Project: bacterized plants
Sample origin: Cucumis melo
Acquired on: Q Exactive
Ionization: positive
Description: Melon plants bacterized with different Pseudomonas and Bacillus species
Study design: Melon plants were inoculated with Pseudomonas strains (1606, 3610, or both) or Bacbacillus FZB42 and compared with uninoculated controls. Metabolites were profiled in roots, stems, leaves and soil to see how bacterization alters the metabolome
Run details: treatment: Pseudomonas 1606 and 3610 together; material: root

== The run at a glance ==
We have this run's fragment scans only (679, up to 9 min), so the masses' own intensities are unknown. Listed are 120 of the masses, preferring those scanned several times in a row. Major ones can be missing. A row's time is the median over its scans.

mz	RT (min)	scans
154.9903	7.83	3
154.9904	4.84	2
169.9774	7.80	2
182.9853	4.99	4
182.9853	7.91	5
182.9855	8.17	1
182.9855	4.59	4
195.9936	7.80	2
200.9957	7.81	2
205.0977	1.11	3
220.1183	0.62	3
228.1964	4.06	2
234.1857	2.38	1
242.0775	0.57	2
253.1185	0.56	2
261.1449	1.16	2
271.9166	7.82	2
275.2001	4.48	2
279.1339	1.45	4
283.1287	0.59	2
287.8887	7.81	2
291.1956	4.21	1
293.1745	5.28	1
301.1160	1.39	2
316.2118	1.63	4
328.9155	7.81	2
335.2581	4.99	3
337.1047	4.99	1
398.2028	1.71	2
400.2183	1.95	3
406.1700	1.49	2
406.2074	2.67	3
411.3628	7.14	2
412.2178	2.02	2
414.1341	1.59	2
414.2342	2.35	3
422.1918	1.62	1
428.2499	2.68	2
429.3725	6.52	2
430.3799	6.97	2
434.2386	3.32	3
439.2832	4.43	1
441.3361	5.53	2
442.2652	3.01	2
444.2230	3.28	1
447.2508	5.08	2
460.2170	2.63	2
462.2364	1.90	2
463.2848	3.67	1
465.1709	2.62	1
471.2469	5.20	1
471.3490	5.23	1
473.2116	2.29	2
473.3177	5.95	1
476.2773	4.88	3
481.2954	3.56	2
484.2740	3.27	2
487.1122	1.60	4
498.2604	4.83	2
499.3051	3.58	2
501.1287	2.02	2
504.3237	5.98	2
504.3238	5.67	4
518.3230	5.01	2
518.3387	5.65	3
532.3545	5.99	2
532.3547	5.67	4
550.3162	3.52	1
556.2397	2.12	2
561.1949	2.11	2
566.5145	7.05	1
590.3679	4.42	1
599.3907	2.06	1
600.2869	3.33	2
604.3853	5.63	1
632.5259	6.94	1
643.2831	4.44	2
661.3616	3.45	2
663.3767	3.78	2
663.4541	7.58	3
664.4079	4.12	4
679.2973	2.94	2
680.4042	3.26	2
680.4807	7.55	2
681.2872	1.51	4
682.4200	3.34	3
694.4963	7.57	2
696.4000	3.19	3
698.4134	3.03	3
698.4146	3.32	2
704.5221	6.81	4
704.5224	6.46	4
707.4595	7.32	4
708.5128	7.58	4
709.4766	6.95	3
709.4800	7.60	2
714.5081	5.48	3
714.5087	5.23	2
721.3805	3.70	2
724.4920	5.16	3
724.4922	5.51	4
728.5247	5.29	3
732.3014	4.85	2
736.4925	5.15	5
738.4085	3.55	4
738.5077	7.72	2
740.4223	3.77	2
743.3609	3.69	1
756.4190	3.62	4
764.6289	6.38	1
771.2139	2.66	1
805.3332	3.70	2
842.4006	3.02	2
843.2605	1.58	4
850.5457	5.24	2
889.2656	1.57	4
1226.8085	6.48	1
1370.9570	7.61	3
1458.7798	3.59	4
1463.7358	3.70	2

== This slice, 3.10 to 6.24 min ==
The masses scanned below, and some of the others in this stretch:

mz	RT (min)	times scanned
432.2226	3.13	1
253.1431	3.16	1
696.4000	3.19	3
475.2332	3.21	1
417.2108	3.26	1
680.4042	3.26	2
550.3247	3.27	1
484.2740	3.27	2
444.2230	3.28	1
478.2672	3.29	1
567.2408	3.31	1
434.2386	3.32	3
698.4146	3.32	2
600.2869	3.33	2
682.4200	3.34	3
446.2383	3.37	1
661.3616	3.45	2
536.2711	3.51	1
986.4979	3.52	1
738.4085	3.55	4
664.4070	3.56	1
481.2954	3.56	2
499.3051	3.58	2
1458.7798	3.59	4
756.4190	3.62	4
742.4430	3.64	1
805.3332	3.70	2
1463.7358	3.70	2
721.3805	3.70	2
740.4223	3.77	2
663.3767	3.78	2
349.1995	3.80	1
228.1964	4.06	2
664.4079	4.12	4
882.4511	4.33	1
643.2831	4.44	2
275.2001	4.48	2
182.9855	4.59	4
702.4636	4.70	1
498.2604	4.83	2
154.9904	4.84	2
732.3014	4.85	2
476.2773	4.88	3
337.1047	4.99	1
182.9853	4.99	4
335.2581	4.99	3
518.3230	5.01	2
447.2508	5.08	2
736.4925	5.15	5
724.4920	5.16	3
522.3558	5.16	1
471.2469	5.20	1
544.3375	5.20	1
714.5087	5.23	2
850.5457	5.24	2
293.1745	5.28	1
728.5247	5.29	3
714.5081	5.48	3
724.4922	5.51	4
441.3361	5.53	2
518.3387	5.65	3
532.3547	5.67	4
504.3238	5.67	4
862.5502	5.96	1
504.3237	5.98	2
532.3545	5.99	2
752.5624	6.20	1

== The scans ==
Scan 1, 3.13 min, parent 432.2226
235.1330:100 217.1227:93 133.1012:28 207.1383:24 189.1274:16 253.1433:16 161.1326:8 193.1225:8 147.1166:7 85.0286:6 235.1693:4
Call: Ion C20H34NO9+, likely [M+NH4]+ of C20H30O9; structure open.
Fragment ions:
- 253.1433 C14H21O4+
- 235.1330 C14H19O3+
- 217.1227 C14H17O2+
- 207.1383 C13H19O2+
- 193.1225 C12H17O2+
- 189.1274 C13H17O+
- 161.1326 C12H17+
- 147.1166 C11H15+
- 133.1012 C10H13+
- 85.0286 C4H5O2+

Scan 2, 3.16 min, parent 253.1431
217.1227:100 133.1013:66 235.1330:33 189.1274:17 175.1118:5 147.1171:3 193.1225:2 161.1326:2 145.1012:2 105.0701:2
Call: The ion is C14H21O4+.
Fragment ions:
- 235.1330 C14H19O3+
- 217.1227 C14H17O2+
- 189.1274 C13H17O+
- 175.1118 C12H15O+
- 133.1013 C10H13+

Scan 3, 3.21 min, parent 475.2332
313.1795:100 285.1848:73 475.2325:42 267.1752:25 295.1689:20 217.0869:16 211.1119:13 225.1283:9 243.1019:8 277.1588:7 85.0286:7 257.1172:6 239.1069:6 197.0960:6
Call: The ion is C26H35O8+.
Fragment ions:
- 475.2325 C26H35O8+ precursor
- 313.1795 C20H25O3+
- 295.1689 C20H23O2+
- 285.1848 C19H25O2+
- 277.1588 C20H21O+
- 267.1752 C19H23O+
- 257.1172 C16H17O3+
- 243.1019 C15H15O3+
- 239.1069 C16H15O2+
- 225.1283 C16H17O+
- 217.0869 C13H13O3+
- 211.1119 C15H15O+
- 197.0960 C14H13O+
- 85.0286 C4H5O2+

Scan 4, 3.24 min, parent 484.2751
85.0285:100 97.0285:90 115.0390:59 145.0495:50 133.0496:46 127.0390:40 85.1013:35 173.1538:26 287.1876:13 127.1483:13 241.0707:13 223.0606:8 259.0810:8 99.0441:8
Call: Ion C21H42NO11+, likely [M+NH4]+ of C21H38O11; structure open. Class: Fatty Acyls.
Fragment ions:
- 287.1876 C18H25NO2+•
- 259.0810 C11H15O7+
- 241.0707 C11H13O6+
- 223.0606 C11H11O5+
- 173.1538 C10H21O2+
- 145.0495 C6H9O4+
- 133.0496 C5H9O4+
- 127.1483 C9H19+
- 127.0390 C6H7O3+
- 115.0390 C5H7O3+
- 99.0441 C5H7O2+
- 97.0285 C5H5O2+
- 85.1013 C6H13+
- 85.0285 C4H5O2+

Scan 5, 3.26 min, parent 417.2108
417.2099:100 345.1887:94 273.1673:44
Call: Ion C18H34NaO9+, likely [M+Na]+ of C18H34O9; structure open. Class: Carboxylic acids and derivatives. A better scan would help confirm this.
Fragment ions:
- 417.2099 C18H34NaO9+ precursor
- 345.1887 C15H30NaO7+
- 273.1673 C12H26NaO5+
Candidates for C18H34O9 [M+Na]+, with the chance of each:
- O=C(O)CCOCCCOCCCOCCCOCCCOCCC(=O)O (in silico) (12%)
- C=CCOCCOCCOCCOCCOCCOCCOCCC(=O)O (6%)
- other (82%)

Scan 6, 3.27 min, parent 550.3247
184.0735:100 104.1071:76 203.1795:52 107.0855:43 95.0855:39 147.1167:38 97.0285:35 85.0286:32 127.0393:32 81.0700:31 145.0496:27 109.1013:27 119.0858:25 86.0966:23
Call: Small ions: 147.1167 C11H15+, 127.0393 C6H7O3+, 119.0858 C9H11+, 109.1013 C8H13+, 107.0855 C8H11+, 104.1071 C5H14NO+, 97.0285 C5H5O2+, 95.0855 C7H11+, 86.0966 C5H12N+, 85.0286 C4H5O2+, 81.0700 C6H9+.

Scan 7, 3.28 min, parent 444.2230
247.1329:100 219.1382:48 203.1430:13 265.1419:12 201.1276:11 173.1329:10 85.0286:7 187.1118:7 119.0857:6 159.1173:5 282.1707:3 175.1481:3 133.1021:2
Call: Ion C21H34NO9+, likely [M+NH4]+ of C21H30O9; structure open. Class: Prenol lipids.
Fragment ions:
- 247.1329 C15H19O3+
- 219.1382 C14H19O2+
- 203.1430 C14H19O+
- 201.1276 C14H17O+
- 187.1118 C13H15O+
- 173.1329 C13H17+
- 159.1173 C12H15+
- 119.0857 C9H11+
- 85.0286 C4H5O2+

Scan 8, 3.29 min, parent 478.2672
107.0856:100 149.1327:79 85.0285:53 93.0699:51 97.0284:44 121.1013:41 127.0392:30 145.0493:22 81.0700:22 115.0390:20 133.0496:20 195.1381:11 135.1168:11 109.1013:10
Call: Level 3: related to the [M+NH4]+ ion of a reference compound, CC1(C)C2CC=C(COC3OC(COC4OCC(O)(CO)C4O)C(O)C(O)C3O)C1C2, with +CH2 (+14.0157 Da). Ion C22H40NO10+, neutral C22H36O10. The formula is firmer than the structure.
Fragment ions:
- 149.1327 C11H17+
- 145.0493 C6H9O4+
- 135.1168 C10H15+
- 133.0496 C5H9O4+
- 127.0392 C6H7O3+
- 121.1013 C9H13+
- 115.0390 C5H7O3+
- 109.1013 C8H13+
- 107.0856 C8H11+
- 97.0284 C5H5O2+
- 93.0699 C7H9+
- 85.0285 C4H5O2+
- 81.0700 C6H9+

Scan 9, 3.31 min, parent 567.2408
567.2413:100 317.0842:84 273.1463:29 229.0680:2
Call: Ion C26H40NaO12+, likely [M+Na]+ of C26H40O12; structure open.
Fragment ions:
- 567.2413 C26H40NaO12+ precursor
- 317.0842 C11H18NaO9+
- 273.1463 C15H22NaO3+

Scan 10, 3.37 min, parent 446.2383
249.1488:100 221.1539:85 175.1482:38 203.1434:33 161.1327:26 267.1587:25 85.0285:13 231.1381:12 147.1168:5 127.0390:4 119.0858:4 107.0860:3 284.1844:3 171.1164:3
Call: Ion C21H36NO9+, likely [M+NH4]+ of C21H32O9; structure open.
Fragment ions:
- 267.1587 C15H23O4+
- 249.1488 C15H21O3+
- 231.1381 C15H19O2+
- 221.1539 C14H21O2+
- 203.1434 C14H19O+
- 175.1482 C13H19+
- 161.1327 C12H17+
- 147.1168 C11H15+
- 127.0390 C6H7O3+
- 85.0285 C4H5O2+

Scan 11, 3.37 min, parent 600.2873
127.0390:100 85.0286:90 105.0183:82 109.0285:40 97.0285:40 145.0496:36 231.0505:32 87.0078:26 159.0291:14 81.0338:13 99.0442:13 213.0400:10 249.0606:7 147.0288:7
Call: Ion C25H46NO15+, likely [M+NH4]+ of C25H42O15; structure open.
Fragment ions:
- 249.0606 C9H13O8+
- 231.0505 C9H11O7+
- 213.0400 C9H9O6+
- 159.0291 C6H7O5+
- 147.0288 C5H7O5+
- 145.0496 C6H9O4+
- 127.0390 C6H7O3+
- 109.0285 C6H5O2+
- 105.0183 C3H5O4+
- 99.0442 C5H7O2+
- 97.0285 C5H5O2+
- 87.0078 C3H3O3+
- 85.0286 C4H5O2+
- 81.0338 C5H5O+

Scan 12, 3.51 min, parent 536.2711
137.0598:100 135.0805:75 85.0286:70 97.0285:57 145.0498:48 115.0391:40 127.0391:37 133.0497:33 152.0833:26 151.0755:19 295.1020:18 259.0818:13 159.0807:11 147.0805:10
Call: Tentative formulas, best first: C24H42NO12+, score 0.87. If right, neutral C24H38O12, [M+NH4]+. Under C24H42NO12+: fragment formulas: 295.1020 C11H19O9+, 259.0818 C11H15O7+, 159.0807 C11H11O+, 151.0755 C9H11O2+, 147.0805 C10H11O+, 145.0498 C6H9O4+, 137.0598 C8H9O2+, 135.0805 C9H11O+, 133.0497 C5H9O4+, 127.0391 C6H7O3+, 115.0391 C5H7O3+, 97.0285 C5H5O2+, 85.0286 C4H5O2+.

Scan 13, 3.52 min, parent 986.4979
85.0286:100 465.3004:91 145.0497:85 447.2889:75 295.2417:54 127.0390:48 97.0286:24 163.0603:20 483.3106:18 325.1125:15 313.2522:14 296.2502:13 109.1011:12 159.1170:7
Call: Ion formula probably C48H76NO20+.
Fragment ions:
- 483.3106 C30H43O5+
- 465.3004 C30H41O4+
- 447.2889 C30H39O3+
- 325.1125 C12H21O10+
- 313.2522 C22H33O+
- 296.2502 C22H32+•
- 295.2417 C22H31+
- 163.0603 C6H11O5+
- 159.1170 C12H15+
- 145.0497 C6H9O4+
- 127.0390 C6H7O3+
- 109.1011 C8H13+
- 97.0286 C5H5O2+
- 85.0286 C4H5O2+

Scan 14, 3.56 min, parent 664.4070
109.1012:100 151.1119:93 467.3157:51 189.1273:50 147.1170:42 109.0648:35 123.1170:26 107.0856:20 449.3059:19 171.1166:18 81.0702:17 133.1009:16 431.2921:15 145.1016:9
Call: Ion C36H58NO10+, likely [M+NH4]+ of C36H54O10; structure open.
Fragment ions:
- 467.3157 C30H43O4+
- 189.1273 C13H17O+
- 171.1166 C13H15+
- 151.1119 C10H15O+
- 147.1170 C11H15+
- 145.1016 C11H13+
- 133.1009 C10H13+
- 123.1170 C9H15+
- 109.1012 C8H13+
- 109.0648 C7H9O+
- 107.0856 C8H11+
- 81.0702 C6H9+

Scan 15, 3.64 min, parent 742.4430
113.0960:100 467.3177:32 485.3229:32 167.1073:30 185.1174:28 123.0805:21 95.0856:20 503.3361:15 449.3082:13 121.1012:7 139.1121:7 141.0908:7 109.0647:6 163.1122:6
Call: Small ions: 167.1073 C10H15O2+, 163.1122 C11H15O+, 139.1121 C9H15O+, 123.0805 C8H11O+, 121.1012 C9H13+, 113.0960 C7H13O+, 109.0647 C7H9O+, 95.0856 C7H11+.

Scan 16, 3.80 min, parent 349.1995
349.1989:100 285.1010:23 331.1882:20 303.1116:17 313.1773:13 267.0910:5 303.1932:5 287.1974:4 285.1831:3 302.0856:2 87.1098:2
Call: Mass differences fit H2O to 331.1882, 2 H2O to 313.1773, CH2O2 to 303.1932, CH2O2 + H2O to 285.1831.

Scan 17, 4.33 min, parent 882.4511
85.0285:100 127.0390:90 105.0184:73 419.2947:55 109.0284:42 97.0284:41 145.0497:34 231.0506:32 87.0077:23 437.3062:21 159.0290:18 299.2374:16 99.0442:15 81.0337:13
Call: Ion formula probably C44H68NO17+.
Fragment ions:
- 437.3062 C29H41O3+
- 419.2947 C29H39O2+
- 299.2374 C21H31O+
- 231.0506 C9H11O7+
- 159.0290 C6H7O5+
- 145.0497 C6H9O4+
- 127.0390 C6H7O3+
- 109.0284 C6H5O2+
- 105.0184 C3H5O4+
- 99.0442 C5H7O2+
- 97.0284 C5H5O2+
- 87.0077 C3H3O3+
- 85.0285 C4H5O2+
- 81.0337 C5H5O+

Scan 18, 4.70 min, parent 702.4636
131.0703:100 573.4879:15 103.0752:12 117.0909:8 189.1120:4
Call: Ion C33H68NO14+, likely [M+NH4]+ of C33H64O14; structure open. Class: Carboxylic acids and derivatives.
Fragment ions:
- 131.0703 C6H11O3+
- 117.0909 C6H13O2+
- 103.0752 C5H11O2+

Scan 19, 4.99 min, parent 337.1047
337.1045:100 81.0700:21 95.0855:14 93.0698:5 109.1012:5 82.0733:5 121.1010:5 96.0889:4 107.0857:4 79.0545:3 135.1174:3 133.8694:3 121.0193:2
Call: Ion C18H18NaO5+, likely [M+Na]+ of C18H18O5; structure open.
Fragment ions:
- 337.1045 C18H18NaO5+ precursor
- 135.1174 C10H15+
- 121.1010 C9H13+
- 109.1012 C8H13+
- 107.0857 C8H11+
- 95.0855 C7H11+
- 93.0698 C7H9+
- 81.0700 C6H9+
- 79.0545 C6H7+

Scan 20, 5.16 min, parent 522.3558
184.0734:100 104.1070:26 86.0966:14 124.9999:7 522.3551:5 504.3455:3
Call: Level 3: LPC 18:1 | C26H52NO7P | [M+H]+.
Fragment ions:
- 522.3551 C26H53NO7P+ precursor
- 184.0734 C5H15NO4P+
- 124.9999 C2H6O4P+
- 104.1070 C5H14NO+
- 86.0966 C5H12N+

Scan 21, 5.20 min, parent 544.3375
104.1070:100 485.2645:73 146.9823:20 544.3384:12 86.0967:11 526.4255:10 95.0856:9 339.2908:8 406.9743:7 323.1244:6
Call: Comes out with scan 20, and together they fit one molecule, C26H52NO7P, as [M+H]+ there and [M+Na]+ here. C26H52NO7P, seen as [M+Na]+: LPC 18:1. Class: lysophosphatidylcholine.
Fragment ions:
- 544.3384 C26H52NNaO7P+ precursor
- 485.2645 C23H43NaO7P+
- 339.2908 C21H39O3+
- 146.9823 C2H5NaO4P+
- 104.1070 C5H14NO+
- 95.0856 C7H11+
- 86.0967 C5H12N+

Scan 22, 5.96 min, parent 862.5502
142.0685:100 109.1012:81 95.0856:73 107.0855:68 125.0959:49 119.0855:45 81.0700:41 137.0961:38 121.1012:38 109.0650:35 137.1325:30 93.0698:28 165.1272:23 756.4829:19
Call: Small ions: 137.1325 C10H17+, 137.0961 C9H13O+, 121.1012 C9H13+, 119.0855 C9H11+, 109.1012 C8H13+, 109.0650 C7H9O+, 107.0855 C8H11+, 95.0856 C7H11+, 93.0698 C7H9+, 81.0700 C6H9+.

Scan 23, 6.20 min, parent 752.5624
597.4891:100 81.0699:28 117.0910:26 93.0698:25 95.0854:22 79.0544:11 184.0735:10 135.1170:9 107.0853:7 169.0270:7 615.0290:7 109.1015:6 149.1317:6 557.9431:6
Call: Small ions: 135.1170 C10H15+, 117.0910 C6H13O2+, 109.1015 C8H13+, 107.0853 C8H11+, 95.0854 C7H11+, 93.0698 C7H9+, 81.0699 C6H9+, 79.0544 C6H7+. Tentative formulas, best first: C50H74NO4+, score 0.41.

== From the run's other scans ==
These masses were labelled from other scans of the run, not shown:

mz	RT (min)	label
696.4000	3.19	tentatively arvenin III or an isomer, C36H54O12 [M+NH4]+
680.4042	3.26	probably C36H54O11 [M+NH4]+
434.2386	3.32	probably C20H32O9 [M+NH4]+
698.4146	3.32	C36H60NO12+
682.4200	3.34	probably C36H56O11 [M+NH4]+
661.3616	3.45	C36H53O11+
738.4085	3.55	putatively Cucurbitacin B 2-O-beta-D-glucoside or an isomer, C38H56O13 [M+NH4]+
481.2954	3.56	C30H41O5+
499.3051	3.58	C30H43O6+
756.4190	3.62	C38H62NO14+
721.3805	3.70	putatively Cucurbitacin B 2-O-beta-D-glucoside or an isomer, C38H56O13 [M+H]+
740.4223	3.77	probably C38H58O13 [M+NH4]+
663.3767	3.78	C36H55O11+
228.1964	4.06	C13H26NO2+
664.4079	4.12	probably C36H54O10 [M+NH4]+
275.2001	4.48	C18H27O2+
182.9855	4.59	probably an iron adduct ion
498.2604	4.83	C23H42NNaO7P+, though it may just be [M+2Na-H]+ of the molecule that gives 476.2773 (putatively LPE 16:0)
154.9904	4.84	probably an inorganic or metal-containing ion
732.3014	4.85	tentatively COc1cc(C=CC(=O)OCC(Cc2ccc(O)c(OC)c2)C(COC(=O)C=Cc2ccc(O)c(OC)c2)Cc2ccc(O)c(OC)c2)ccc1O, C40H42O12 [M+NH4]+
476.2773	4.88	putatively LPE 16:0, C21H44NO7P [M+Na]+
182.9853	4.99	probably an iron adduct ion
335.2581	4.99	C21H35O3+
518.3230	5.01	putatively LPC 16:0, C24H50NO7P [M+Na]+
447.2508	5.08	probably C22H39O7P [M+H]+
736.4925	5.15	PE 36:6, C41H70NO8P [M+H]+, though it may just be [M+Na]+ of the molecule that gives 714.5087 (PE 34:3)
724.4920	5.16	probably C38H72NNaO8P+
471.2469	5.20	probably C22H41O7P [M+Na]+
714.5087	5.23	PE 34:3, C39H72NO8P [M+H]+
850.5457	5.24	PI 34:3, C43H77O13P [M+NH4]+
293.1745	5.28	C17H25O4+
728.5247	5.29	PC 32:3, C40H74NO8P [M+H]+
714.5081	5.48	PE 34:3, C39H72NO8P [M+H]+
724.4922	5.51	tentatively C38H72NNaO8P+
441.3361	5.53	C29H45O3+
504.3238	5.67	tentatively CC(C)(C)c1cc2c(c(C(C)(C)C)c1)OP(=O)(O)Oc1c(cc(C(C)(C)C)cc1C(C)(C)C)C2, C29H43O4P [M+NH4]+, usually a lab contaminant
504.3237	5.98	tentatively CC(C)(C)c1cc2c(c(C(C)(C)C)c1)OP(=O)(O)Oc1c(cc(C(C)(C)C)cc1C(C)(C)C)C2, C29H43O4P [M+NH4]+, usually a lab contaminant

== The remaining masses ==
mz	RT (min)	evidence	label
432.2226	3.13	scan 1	probably C20H30O9 [M+NH4]+
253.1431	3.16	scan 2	C14H21O4+
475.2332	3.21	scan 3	C26H35O8+
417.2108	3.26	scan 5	probably C18H34O9 [M+Na]+
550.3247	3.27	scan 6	not assigned
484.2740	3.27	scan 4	probably C21H38O11 [M+NH4]+
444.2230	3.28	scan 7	probably C21H30O9 [M+NH4]+
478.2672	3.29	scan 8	probably C22H36O10 [M+NH4]+
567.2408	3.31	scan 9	probably C26H40O12 [M+Na]+
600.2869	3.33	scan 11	probably C25H42O15 [M+NH4]+
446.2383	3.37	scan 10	probably C21H32O9 [M+NH4]+
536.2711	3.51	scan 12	not assigned
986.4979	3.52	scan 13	tentatively C48H76NO20+
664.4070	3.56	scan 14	probably C36H54O10 [M+NH4]+
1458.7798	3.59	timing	probably [2M+NH4]+ of the molecule that gives 738.4085 (putatively Cucurbitacin B 2-O-beta-D-glucoside or an isomer)
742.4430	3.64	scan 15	not assigned
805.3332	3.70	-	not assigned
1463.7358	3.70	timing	probably [2M+Na]+ of the molecule that gives 721.3805 (putatively Cucurbitacin B 2-O-beta-D-glucoside or an isomer)
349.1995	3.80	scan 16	not assigned
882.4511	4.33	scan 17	tentatively C44H68NO17+
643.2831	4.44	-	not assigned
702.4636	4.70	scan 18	probably C33H64O14 [M+NH4]+
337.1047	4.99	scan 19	probably C18H18O5 [M+Na]+
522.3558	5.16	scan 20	LPC 18:1, C26H52NO7P [M+H]+
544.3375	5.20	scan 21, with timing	probably [M+Na]+ of the molecule that gives 522.3558 (LPC 18:1)
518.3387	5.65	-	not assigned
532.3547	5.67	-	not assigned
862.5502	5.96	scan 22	not assigned
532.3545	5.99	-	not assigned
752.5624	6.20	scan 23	not assigned

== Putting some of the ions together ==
- At 3.55 min, 2 masses probably come from one molecule, putatively Cucurbitacin B 2-O-beta-D-glucoside or an isomer (C38H56O13): 738.4085 [M+NH4]+ and 1458.7798 [2M+NH4]+.
- At 3.70 min, 2 masses probably come from one molecule, putatively Cucurbitacin B 2-O-beta-D-glucoside or an isomer (C38H56O13): 721.3805 [M+H]+ and 1463.7358 [2M+Na]+.
- At 5.16 min, 2 masses probably come from one molecule, LPC 18:1 (C26H52NO7P): 522.3558 [M+H]+ and 544.3375 [M+Na]+.